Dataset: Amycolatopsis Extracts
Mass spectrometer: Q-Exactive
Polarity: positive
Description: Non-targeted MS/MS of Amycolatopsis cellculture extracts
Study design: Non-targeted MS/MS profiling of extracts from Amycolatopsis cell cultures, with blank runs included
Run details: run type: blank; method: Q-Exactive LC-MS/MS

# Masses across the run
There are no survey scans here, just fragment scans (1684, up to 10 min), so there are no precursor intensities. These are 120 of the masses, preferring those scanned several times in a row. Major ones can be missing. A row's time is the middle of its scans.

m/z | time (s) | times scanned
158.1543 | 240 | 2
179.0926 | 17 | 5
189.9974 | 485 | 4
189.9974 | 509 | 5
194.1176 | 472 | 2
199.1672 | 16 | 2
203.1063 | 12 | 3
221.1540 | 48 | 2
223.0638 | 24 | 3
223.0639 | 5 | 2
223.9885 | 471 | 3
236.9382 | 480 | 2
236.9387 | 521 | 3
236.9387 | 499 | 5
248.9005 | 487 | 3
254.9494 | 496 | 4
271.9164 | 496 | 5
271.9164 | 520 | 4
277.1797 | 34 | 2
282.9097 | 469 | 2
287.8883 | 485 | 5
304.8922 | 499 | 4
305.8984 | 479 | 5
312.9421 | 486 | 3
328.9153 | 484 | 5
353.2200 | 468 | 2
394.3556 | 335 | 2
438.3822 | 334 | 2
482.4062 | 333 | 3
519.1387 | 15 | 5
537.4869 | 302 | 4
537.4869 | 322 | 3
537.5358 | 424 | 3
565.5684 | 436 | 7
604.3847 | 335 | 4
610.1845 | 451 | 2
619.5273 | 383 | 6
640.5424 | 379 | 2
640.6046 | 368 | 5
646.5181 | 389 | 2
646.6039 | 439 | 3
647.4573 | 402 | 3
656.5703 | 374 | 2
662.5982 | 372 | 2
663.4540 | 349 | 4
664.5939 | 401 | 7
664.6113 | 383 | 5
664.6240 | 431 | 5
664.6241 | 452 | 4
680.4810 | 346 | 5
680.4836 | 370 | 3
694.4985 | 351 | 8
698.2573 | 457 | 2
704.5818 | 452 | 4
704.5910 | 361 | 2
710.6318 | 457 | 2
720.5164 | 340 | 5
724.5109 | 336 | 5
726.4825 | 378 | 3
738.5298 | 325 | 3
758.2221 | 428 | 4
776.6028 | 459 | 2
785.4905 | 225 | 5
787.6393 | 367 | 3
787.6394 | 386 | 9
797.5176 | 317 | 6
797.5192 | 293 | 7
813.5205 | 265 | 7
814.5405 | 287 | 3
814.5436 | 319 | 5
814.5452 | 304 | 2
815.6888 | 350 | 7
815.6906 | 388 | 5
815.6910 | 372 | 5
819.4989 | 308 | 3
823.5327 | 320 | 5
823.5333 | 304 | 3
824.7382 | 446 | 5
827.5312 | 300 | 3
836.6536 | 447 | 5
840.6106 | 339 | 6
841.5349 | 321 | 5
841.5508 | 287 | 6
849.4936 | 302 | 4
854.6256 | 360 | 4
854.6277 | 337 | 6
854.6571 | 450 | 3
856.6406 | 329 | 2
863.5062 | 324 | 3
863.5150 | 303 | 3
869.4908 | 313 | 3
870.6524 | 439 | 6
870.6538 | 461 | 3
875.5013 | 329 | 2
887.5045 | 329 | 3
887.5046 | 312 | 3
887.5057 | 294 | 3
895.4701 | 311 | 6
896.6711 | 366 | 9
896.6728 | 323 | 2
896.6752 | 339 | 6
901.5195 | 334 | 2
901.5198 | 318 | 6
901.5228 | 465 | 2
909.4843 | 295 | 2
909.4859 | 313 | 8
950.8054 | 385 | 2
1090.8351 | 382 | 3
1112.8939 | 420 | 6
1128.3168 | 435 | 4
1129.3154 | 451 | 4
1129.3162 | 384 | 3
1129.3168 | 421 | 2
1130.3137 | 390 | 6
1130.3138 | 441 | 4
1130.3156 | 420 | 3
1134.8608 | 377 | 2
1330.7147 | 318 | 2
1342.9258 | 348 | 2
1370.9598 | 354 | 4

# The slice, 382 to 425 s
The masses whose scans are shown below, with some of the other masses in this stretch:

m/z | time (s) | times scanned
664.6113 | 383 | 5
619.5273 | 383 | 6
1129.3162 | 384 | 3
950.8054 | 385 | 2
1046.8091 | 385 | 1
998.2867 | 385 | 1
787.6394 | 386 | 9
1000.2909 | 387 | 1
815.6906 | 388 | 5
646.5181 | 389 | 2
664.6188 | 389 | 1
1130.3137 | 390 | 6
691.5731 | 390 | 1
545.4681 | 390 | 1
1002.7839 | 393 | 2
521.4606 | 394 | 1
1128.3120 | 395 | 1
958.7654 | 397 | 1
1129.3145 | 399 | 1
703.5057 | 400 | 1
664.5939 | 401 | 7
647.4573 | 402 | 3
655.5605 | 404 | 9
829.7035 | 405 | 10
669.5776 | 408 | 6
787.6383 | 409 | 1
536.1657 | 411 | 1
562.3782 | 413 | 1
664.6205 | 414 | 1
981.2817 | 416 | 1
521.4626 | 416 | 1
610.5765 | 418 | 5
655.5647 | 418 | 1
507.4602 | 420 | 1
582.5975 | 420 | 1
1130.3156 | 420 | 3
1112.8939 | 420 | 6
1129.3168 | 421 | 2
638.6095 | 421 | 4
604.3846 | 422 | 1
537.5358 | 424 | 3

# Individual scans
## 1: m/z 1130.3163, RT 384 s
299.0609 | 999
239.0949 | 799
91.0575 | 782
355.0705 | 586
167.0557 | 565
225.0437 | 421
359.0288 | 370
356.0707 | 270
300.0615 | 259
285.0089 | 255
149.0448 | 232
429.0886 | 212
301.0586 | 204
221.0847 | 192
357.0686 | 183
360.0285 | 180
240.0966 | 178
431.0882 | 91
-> Reads as siloxane background ion. (p = 0.95)

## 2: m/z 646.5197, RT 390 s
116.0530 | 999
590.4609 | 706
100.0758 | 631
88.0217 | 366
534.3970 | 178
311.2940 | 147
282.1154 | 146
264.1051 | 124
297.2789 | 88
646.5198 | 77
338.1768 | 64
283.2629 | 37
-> Best ion formula, uncertain: C34H73NNaO8+. This ion alone may not settle the call.

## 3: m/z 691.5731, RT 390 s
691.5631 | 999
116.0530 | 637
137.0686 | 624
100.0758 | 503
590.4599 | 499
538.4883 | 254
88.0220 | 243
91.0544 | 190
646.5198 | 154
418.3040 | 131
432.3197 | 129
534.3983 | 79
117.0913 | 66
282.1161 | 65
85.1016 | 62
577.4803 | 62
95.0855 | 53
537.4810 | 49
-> Mass differences fit C2H7N to 646.5198. Fragments with one fitting formula: 85.1016 C6H13+.

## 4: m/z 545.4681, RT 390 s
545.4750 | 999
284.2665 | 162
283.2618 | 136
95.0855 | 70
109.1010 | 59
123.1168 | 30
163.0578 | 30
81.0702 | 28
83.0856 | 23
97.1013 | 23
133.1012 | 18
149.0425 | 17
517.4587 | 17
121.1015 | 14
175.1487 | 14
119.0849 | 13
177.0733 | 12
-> Fragments with one fitting formula: 97.1013 C7H13+, 83.0856 C6H11+.

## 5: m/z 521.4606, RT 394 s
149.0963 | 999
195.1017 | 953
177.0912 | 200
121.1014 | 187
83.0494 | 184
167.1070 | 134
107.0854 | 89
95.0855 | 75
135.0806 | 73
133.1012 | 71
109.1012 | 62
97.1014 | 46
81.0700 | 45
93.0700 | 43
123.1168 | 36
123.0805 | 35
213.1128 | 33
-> Best ion formula, uncertain: C33H61O4+. (p = 0.65).
Peak formulas, by exact mass:
81.0700 C6H9+
83.0494 C5H7O+
93.0700 C7H9+
95.0855 C7H11+
97.1014 C7H13+
107.0854 C8H11+
109.1012 C8H13+
121.1014 C9H13+
133.1012 C10H13+
135.0806 C9H11O+
149.0963 C10H13O+
167.1070 C10H15O2+
177.0912 C11H13O2+
195.1017 C11H15O3+

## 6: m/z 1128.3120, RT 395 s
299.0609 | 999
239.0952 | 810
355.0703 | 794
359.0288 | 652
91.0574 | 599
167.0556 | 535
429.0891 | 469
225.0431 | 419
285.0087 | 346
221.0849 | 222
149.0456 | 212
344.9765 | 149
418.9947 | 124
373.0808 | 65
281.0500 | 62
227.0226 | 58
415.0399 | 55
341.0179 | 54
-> Reads as siloxane background ion. (p = 0.95)

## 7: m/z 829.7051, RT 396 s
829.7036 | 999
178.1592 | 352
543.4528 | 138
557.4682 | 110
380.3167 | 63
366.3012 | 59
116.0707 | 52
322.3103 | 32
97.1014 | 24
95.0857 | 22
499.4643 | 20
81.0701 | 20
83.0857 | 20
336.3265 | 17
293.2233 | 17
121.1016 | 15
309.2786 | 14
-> Fragments with one fitting formula: 116.0707 C5H10NO2+, 97.1014 C7H13+, 83.0857 C6H11+.

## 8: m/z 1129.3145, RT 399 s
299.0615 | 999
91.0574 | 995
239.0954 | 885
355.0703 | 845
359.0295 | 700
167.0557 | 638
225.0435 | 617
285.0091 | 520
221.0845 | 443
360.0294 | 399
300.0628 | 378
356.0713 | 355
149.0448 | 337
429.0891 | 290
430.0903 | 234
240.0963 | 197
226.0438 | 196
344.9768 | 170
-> Reads as siloxane background ion. (p = 0.95)

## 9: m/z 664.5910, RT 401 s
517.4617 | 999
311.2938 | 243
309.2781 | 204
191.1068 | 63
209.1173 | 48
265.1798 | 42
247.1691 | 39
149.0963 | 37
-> Candidate ion formulas, none certain: C41H78NO5+ 0.62. If right, neutral C41H74O5, [M+NH4]+. Under C41H78NO5+: assigned ions: 517.4617 C34H61O3+, 311.2938 C20H39O2+, 309.2781 C20H37O2+, 265.1798 C16H25O3+, 209.1173 C12H17O3+, 191.1068 C12H15O2+.

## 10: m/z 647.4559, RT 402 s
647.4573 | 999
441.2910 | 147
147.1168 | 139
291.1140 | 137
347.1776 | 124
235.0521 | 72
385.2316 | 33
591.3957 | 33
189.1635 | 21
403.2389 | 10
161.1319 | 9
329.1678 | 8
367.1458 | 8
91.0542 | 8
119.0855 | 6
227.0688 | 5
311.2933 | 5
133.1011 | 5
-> [M+H]+ of C42H63O3P; best candidate, uncertain: Irgafos 168, CC(C)(C)c1ccc(OP(Oc2ccc(C(C)(C)C)cc2C(C)(C)C)Oc2ccc(C(C)(C)C)cc2C(C)(C)C)c(C(C)(C)C)c1. (p = 0.62).
Candidates for C42H63O3P [M+H]+, with the chance of each:
62% Irgafos 168, CC(C)(C)c1ccc(OP(Oc2ccc(C(C)(C)C)cc2C(C)(C)C)Oc2ccc(C(C)(C)C)cc2C(C)(C)C)c(C(C)(C)C)c1
4% tris(3,5-ditert-butylphenyl) phosphite, CC(C)(C)c1cc(OP(Oc2cc(C(C)(C)C)cc(C(C)(C)C)c2)Oc2cc(C(C)(C)C)cc(C(C)(C)C)c2)cc(C(C)(C)C)c1
34% not listed
Peak formulas, by exact mass:
91.0542 C7H7+
147.1168 C11H15+
161.1319 C12H17+
189.1635 C14H21+
235.0521 C12H12O3P+
291.1140 C16H20O3P+
367.1458 C22H24O3P+
403.2389 C24H36O3P+
591.3957 C38H56O3P+ (C4H8 lost)
647.4573 C42H64O3P+ (precursor)

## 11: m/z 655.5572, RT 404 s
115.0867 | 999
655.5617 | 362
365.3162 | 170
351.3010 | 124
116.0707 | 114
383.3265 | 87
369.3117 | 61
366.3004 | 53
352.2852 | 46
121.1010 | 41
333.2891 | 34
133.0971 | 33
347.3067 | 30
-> C38H75N2O6+; most likely C38H74N2O6 as [M+H]+. No structure assigned. (p = 0.98). Likely class: Carboxylic acids and derivatives.
Candidates for C38H74N2O6 [M+H]+, with the chance of each:
9% CC(C)CCCCCCCCCCCC(CC(=O)NC(CCCN)C(=O)O)OC(=O)CC(O)CCCCCCCCCCC(C)C (in silico)
3% CC(C)CCCCCCCCCCCC(O)CC(=O)NC(CCCNC(=O)CC(O)CCCCCCCCCCC(C)C)C(=O)O (in silico)
88% not listed
Peak formulas, by exact mass:
115.0867 C5H11N2O+
116.0707 C5H10NO2+
121.1010 C9H13+
351.3010 C21H39N2O2+
352.2852 C21H38NO3+
365.3162 C22H41N2O2+
366.3004 C22H40NO3+
369.3117 C21H41N2O3+
383.3265 C22H43N2O3+
655.5617 C38H75N2O6+ (precursor)

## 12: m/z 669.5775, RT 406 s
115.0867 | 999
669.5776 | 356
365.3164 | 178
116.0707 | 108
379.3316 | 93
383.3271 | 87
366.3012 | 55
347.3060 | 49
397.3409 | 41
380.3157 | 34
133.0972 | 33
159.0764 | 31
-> C39H77N2O6+; most likely C39H76N2O6 as [M+H]+. No structure assigned. (p = 0.99). Likely class: Carboxylic acids and derivatives.
Candidates for C39H76N2O6 [M+H]+, with the chance of each:
6% CCCCCCCCCCCCCCCC(CC(=O)NC(CCCN)C(=O)O)OC(=O)CC(O)CCCCCCCCCCCCC (in silico)
4% CC(C)CCCCCCCCCCCC(O)CC(=O)OC(CCCCCCCCCCCC(C)C)CC(=O)NC(CCCN)C(=O)O (in silico)
90% not listed
Peak formulas, by exact mass:
115.0867 C5H11N2O+
116.0707 C5H10NO2+
347.3060 C22H39N2O+
365.3164 C22H41N2O2+
366.3012 C22H40NO3+
379.3316 C23H43N2O2+
383.3271 C22H43N2O3+
397.3409 C23H45N2O3+
669.5776 C39H77N2O6+ (precursor)

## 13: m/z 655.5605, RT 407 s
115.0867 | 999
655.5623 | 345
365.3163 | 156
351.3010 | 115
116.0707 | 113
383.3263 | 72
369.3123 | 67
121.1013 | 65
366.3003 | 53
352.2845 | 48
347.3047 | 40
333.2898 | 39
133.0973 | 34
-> C38H75N2O6+; most likely C38H74N2O6 as [M+H]+. No structure assigned. (p = 0.98). Likely class: Carboxylic acids and derivatives.
Candidates for C38H74N2O6 [M+H]+, with the chance of each:
9% CC(C)CCCCCCCCCCCC(CC(=O)NC(CCCN)C(=O)O)OC(=O)CC(O)CCCCCCCCCCC(C)C (in silico)
3% CC(C)CCCCCCCCCCCC(O)CC(=O)NC(CCCNC(=O)CC(O)CCCCCCCCCCC(C)C)C(=O)O (in silico)
88% not listed
Peak formulas, by exact mass:
115.0867 C5H11N2O+
116.0707 C5H10NO2+
121.1013 C9H13+
347.3047 C22H39N2O+
351.3010 C21H39N2O2+
352.2845 C21H38NO3+
365.3163 C22H41N2O2+
366.3003 C22H40NO3+
369.3123 C21H41N2O3+
383.3263 C22H43N2O3+
655.5623 C38H75N2O6+ (precursor)

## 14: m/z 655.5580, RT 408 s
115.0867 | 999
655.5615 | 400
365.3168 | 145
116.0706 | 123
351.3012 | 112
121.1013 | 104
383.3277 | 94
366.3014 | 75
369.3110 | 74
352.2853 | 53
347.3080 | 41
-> C38H75N2O6+; most likely C38H74N2O6 as [M+H]+. No structure assigned. (p = 0.97).
Candidates for C38H74N2O6 [M+H]+, with the chance of each:
9% CC(C)CCCCCCCCCCCC(CC(=O)NC(CCCN)C(=O)O)OC(=O)CC(O)CCCCCCCCCCC(C)C (in silico)
3% CC(C)CCCCCCCCCCCC(O)CC(=O)NC(CCCNC(=O)CC(O)CCCCCCCCCCC(C)C)C(=O)O (in silico)
88% not listed
Peak formulas, by exact mass:
115.0867 C5H11N2O+
116.0706 C5H10NO2+
121.1013 C9H13+
347.3080 C22H39N2O+
351.3012 C21H39N2O2+
352.2853 C21H38NO3+
365.3168 C22H41N2O2+
366.3014 C22H40NO3+
369.3110 C21H41N2O3+
383.3277 C22H43N2O3+
655.5615 C38H75N2O6+ (precursor)

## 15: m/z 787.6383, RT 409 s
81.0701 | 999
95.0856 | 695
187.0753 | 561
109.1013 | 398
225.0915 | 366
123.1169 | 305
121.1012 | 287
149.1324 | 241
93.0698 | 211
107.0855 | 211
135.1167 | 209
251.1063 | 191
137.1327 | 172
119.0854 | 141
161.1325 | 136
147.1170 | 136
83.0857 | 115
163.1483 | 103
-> C56H83O2+; most likely C56H82O2 as [M+H]+. No structure assigned. (p = 0.82). Likely class: Prenol lipids.
Candidates for C56H82O2 [M+H]+, with the chance of each:
16% beta-dihydromenaquinone-9, CC(C)=CCCC(C)=CCCC(C)=CCCC(C)=CCCC(C)=CCCC(C)=CCCC(C)=CCCC(C)CCCC(C)=CCC1=C(C)C(=O)c2ccccc2C1=O
84% not listed
Peak formulas, by exact mass:
81.0701 C6H9+
83.0857 C6H11+
93.0698 C7H9+
95.0856 C7H11+
107.0855 C8H11+
109.1013 C8H13+
119.0854 C9H11+
121.1012 C9H13+
123.1169 C9H15+
135.1167 C10H15+
137.1327 C10H17+
147.1170 C11H15+
149.1324 C11H17+
161.1325 C12H17+
163.1483 C12H19+
187.0753 C12H11O2+
225.0915 C15H13O2+
251.1063 C17H15O2+

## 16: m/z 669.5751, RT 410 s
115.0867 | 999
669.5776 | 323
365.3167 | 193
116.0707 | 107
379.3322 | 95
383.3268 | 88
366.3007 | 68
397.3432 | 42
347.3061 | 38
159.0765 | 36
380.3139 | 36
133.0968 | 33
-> C39H77N2O6+; most likely C39H76N2O6 as [M+H]+. No structure assigned. (p = 0.99).
Candidates for C39H76N2O6 [M+H]+, with the chance of each:
6% CCCCCCCCCCCCCCCC(CC(=O)NC(CCCN)C(=O)O)OC(=O)CC(O)CCCCCCCCCCCCC (in silico)
4% CC(C)CCCCCCCCCCCC(O)CC(=O)OC(CCCCCCCCCCCC(C)C)CC(=O)NC(CCCN)C(=O)O (in silico)
90% not listed
Peak formulas, by exact mass:
115.0867 C5H11N2O+
116.0707 C5H10NO2+
365.3167 C22H41N2O2+
366.3007 C22H40NO3+
379.3322 C23H43N2O2+
383.3268 C22H43N2O3+
397.3432 C23H45N2O3+
669.5776 C39H77N2O6+ (precursor)

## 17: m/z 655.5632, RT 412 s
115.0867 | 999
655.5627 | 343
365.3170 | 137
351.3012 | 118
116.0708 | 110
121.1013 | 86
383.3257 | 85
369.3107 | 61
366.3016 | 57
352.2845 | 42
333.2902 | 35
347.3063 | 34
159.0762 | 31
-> C38H75N2O6+; most likely C38H74N2O6 as [M+H]+. No structure assigned. (p = 0.98).
Candidates for C38H74N2O6 [M+H]+, with the chance of each:
9% CC(C)CCCCCCCCCCCC(CC(=O)NC(CCCN)C(=O)O)OC(=O)CC(O)CCCCCCCCCCC(C)C (in silico)
3% CC(C)CCCCCCCCCCCC(O)CC(=O)NC(CCCNC(=O)CC(O)CCCCCCCCCCC(C)C)C(=O)O (in silico)
88% not listed
Peak formulas, by exact mass:
115.0867 C5H11N2O+
116.0708 C5H10NO2+
121.1013 C9H13+
351.3012 C21H39N2O2+
352.2845 C21H38NO3+
365.3170 C22H41N2O2+
366.3016 C22H40NO3+
369.3107 C21H41N2O3+
383.3257 C22H43N2O3+
655.5627 C38H75N2O6+ (precursor)

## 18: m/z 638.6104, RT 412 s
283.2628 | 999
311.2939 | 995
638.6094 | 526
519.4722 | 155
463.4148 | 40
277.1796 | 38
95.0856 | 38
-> Ion formula C40H80NO4+; adduct and structure open. (p = 0.95).
Peak formulas, by exact mass:
283.2628 C18H35O2+
311.2939 C20H39O2+
638.6094 C40H80NO4+ (precursor)

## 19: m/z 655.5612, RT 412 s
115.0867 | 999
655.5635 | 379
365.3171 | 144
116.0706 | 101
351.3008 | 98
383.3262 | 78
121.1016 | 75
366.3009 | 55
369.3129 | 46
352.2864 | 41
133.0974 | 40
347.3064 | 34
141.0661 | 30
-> C38H75N2O6+; most likely C38H74N2O6 as [M+H]+. No structure assigned. (p = 0.98). Likely class: Carboxylic acids and derivatives.
Candidates for C38H74N2O6 [M+H]+, with the chance of each:
9% CC(C)CCCCCCCCCCCC(CC(=O)NC(CCCN)C(=O)O)OC(=O)CC(O)CCCCCCCCCCC(C)C (in silico)
3% CC(C)CCCCCCCCCCCC(O)CC(=O)NC(CCCNC(=O)CC(O)CCCCCCCCCCC(C)C)C(=O)O (in silico)
88% not listed
Peak formulas, by exact mass:
115.0867 C5H11N2O+
116.0706 C5H10NO2+
121.1016 C9H13+
133.0974 C5H13N2O2+
351.3008 C21H39N2O2+
352.2864 C21H38NO3+
365.3171 C22H41N2O2+
366.3009 C22H40NO3+
369.3129 C21H41N2O3+
383.3262 C22H43N2O3+
655.5635 C38H75N2O6+ (precursor)

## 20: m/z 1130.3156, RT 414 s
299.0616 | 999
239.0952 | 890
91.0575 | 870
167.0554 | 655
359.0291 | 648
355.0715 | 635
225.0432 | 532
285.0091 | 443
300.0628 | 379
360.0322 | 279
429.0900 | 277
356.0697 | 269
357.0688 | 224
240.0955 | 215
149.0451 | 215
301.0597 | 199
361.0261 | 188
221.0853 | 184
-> Reads as siloxane background ion. (p = 0.95)

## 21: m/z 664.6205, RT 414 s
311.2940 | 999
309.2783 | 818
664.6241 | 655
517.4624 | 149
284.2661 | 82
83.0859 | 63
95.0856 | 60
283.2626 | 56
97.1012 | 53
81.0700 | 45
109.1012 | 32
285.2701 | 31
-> C42H82NO4+; most likely C42H82NO4 as [M]+. No structure assigned. This scan alone may not settle the call. (p = 0.73).
Candidates for C42H82NO4 [M]+, with the chance of each:
15% CCCCCCCCC=CCCCCCCCC(=O)OCC[N+](C)(C)CCOC(=O)CCCCCCCCCCCCCCCCC (in silico)
85% not listed
Peak formulas, by exact mass:
81.0700 C6H9+
83.0859 C6H11+
95.0856 C7H11+
97.1012 C7H13+
283.2626 C18H35O2+
309.2783 C20H37O2+
311.2940 C20H39O2+
664.6241 C42H82NO4+ (precursor)

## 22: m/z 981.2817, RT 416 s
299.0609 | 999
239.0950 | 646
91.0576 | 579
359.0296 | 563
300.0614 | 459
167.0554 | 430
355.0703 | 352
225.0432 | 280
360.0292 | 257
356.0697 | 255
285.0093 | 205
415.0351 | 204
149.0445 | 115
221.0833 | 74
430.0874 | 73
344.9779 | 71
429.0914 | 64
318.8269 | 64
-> Reads as siloxane background ion. (p = 0.95)

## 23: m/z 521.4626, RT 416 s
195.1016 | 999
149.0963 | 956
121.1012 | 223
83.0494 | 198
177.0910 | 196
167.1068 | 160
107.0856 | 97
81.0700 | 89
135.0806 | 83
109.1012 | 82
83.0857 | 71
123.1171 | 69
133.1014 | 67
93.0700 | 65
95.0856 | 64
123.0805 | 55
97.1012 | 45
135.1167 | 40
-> Best ion formula, uncertain: C33H61O4+. (p = 0.65).
Peak formulas, by exact mass:
81.0700 C6H9+
83.0494 C5H7O+
83.0857 C6H11+
93.0700 C7H9+
95.0856 C7H11+
97.1012 C7H13+
107.0856 C8H11+
109.1012 C8H13+
121.1012 C9H13+
123.0805 C8H11O+
123.1171 C9H15+
133.1014 C10H13+
135.0806 C9H11O+
135.1167 C10H15+
149.0963 C10H13O+
167.1068 C10H15O2+
177.0910 C11H13O2+
195.1016 C11H15O3+

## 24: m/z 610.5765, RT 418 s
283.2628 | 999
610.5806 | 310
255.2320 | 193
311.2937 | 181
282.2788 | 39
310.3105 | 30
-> Best ion formula, uncertain: C38H76NO4+. (p = 0.82).
Candidates for C38H76NO4 [M]+, with the chance of each:
36% bis(2-hexadecanoyloxyethyl)-dimethylazanium, CCCCCCCCCCCCCCCC(=O)OCC[N+](C)(C)CCOC(=O)CCCCCCCCCCCCCCC
64% not listed
Peak formulas, by exact mass:
255.2320 C16H31O2+
283.2628 C18H35O2+
311.2937 C20H39O2+
610.5806 C38H76NO4+ (precursor)

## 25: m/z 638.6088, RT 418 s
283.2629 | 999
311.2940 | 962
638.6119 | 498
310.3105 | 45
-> Ion formula C40H80NO4+; adduct and structure open. (p = 0.95).
Peak formulas, by exact mass:
283.2629 C18H35O2+
310.3105 C20H40NO+
311.2940 C20H39O2+
638.6119 C40H80NO4+ (precursor)

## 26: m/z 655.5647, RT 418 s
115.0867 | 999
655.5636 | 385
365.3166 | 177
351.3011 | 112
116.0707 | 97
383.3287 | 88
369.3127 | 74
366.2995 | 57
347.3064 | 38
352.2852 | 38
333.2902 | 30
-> C38H75N2O6+; most likely C38H74N2O6 as [M+H]+. No structure assigned. (p = 0.98). Likely class: Carboxylic acids and derivatives.
Candidates for C38H74N2O6 [M+H]+, with the chance of each:
9% CC(C)CCCCCCCCCCCC(CC(=O)NC(CCCN)C(=O)O)OC(=O)CC(O)CCCCCCCCCCC(C)C (in silico)
3% CC(C)CCCCCCCCCCCC(O)CC(=O)NC(CCCNC(=O)CC(O)CCCCCCCCCCC(C)C)C(=O)O (in silico)
88% not listed
Peak formulas, by exact mass:
115.0867 C5H11N2O+
116.0707 C5H10NO2+
351.3011 C21H39N2O2+
365.3166 C22H41N2O2+
366.2995 C22H40NO3+
369.3127 C21H41N2O3+
383.3287 C22H43N2O3+
655.5636 C38H75N2O6+ (precursor)

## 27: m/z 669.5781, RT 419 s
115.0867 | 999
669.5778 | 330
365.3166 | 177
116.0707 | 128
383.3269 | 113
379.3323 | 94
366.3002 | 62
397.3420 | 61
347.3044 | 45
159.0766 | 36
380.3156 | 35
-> C39H77N2O6+; most likely C39H76N2O6 as [M+H]+. No structure assigned. (p = 0.99). Likely class: Carboxylic acids and derivatives.
Candidates for C39H76N2O6 [M+H]+, with the chance of each:
6% CCCCCCCCCCCCCCCC(CC(=O)NC(CCCN)C(=O)O)OC(=O)CC(O)CCCCCCCCCCCCC (in silico)
4% CC(C)CCCCCCCCCCCC(O)CC(=O)OC(CCCCCCCCCCCC(C)C)CC(=O)NC(CCCN)C(=O)O (in silico)
90% not listed
Peak formulas, by exact mass:
115.0867 C5H11N2O+
116.0707 C5H10NO2+
365.3166 C22H41N2O2+
366.3002 C22H40NO3+
379.3323 C23H43N2O2+
383.3269 C22H43N2O3+
397.3420 C23H45N2O3+
669.5778 C39H77N2O6+ (precursor)

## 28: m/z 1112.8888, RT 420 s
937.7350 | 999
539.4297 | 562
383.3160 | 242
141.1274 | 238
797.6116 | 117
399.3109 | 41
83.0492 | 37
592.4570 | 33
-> C64H122NO13+; most likely C64H118O13 as [M+NH4]+. No structure assigned. (p = 0.79). Likely class: Carboxylic acids and derivatives.
Candidates for C64H118O13 [M+NH4]+, with the chance of each:
35% CCCCCCCCC(=O)OCC(COCC(COC(=O)CCCCCCCC)(COC(=O)CCCCCCCC)COC(=O)CCCCCCCC)(COC(=O)CCCCCCCC)COC(=O)CCCCCCCC
26% CC(C)CCCCCC(=O)OCC(COCC(COC(=O)CCCCCC(C)C)(COC(=O)CCCCCC(C)C)COC(=O)CCCCCC(C)C)(COC(=O)CCCCCC(C)C)COC(=O)CCCCCC(C)C
6% CC(CC(=O)OCC(COCC(COC(=O)CC(C)CC(C)(C)C)(COC(=O)CC(C)CC(C)(C)C)COC(=O)CC(C)CC(C)(C)C)(COC(=O)CC(C)CC(C)(C)C)COC(=O)CC(C)CC(C)(C)C)CC(C)(C)C
33% not listed
Peak formulas, by exact mass:
141.1274 C9H17O+
383.3160 C23H43O4+
399.3109 C23H43O5+
797.6116 C46H85O10+
937.7350 C55H101O11+

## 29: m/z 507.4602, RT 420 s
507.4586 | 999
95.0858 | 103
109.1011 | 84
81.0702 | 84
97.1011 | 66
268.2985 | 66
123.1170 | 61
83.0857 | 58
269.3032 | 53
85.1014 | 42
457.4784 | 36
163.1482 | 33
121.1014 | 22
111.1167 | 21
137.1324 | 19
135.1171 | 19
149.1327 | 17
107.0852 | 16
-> Fragments with one fitting formula: 111.1167 C8H15+, 97.1011 C7H13+, 85.1014 C6H13+, 83.0857 C6H11+.

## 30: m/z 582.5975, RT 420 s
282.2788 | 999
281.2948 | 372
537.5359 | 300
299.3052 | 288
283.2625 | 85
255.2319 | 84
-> [M+NH4]+ of C36H72N2O2; a weak lead is N-[2-(hexadecanoylamino)ethyl]octadecanamide, CCCCCCCCCCCCCCCCCC(=O)NCCNC(=O)CCCCCCCCCCCCCCC or something close to it. (p = 0.64).
Peak formulas, by exact mass:
255.2319 C16H31O2+
281.2948 C18H37N2+
282.2788 C18H36NO+
283.2625 C18H35O2+
299.3052 C18H39N2O+
537.5359 C34H69N2O2+ (C2H7N lost)

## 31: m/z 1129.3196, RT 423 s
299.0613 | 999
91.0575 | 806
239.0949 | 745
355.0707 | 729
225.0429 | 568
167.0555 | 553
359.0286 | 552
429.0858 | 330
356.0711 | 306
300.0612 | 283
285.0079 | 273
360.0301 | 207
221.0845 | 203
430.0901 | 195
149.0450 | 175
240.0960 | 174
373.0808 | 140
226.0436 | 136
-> Reads as siloxane background ion. (p = 0.95)

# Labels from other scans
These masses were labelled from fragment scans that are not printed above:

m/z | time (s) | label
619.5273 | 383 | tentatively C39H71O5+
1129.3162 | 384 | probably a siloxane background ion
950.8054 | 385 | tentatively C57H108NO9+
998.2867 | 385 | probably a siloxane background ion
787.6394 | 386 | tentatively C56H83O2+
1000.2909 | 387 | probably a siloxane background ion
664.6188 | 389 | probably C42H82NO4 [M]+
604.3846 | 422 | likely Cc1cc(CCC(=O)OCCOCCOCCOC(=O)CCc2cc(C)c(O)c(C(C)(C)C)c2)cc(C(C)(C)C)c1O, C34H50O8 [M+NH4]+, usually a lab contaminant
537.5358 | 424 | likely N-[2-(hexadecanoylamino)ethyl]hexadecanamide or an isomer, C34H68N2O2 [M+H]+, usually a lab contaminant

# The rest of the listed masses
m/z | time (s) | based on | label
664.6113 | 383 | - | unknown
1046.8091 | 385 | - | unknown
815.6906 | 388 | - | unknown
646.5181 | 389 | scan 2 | tentatively C34H73NNaO8+
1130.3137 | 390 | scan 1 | probably a siloxane background ion
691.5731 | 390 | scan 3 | unknown
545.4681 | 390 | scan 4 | unknown
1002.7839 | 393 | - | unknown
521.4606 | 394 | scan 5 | tentatively C33H61O4+
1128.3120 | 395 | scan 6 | probably a siloxane background ion
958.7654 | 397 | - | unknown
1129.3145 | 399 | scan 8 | probably a siloxane background ion
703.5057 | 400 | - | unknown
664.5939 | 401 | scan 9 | unknown
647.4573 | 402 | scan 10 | tentatively Irgafos 168, C42H63O3P [M+H]+, usually a lab contaminant
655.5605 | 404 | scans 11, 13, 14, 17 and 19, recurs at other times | probably C38H74N2O6 [M+H]+ (perhaps background, or a peak's tail)
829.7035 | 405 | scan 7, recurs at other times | unknown (perhaps background, or a peak's tail)
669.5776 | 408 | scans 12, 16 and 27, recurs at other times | probably C39H76N2O6 [M+H]+ (perhaps background, or a peak's tail)
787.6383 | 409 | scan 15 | probably C56H82O2 [M+H]+
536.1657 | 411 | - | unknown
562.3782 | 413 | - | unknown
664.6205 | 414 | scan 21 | probably C42H82NO4 [M]+
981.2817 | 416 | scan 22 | probably a siloxane background ion
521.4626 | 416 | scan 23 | tentatively C33H61O4+
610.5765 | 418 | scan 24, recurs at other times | tentatively C38H76NO4+ (perhaps background, or a peak's tail)
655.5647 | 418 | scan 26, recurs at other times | probably C38H74N2O6 [M+H]+ (perhaps background, or a peak's tail)
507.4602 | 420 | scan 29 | unknown
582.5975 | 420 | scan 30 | tentatively N-[2-(hexadecanoylamino)ethyl]octadecanamide or an isomer, C36H72N2O2 [M+NH4]+, usually a lab contaminant
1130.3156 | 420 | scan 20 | probably a siloxane background ion
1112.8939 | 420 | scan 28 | probably C64H118O13 [M+NH4]+
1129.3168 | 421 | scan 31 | probably a siloxane background ion
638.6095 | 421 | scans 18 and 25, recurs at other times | C40H80NO4+ (perhaps background, or a peak's tail)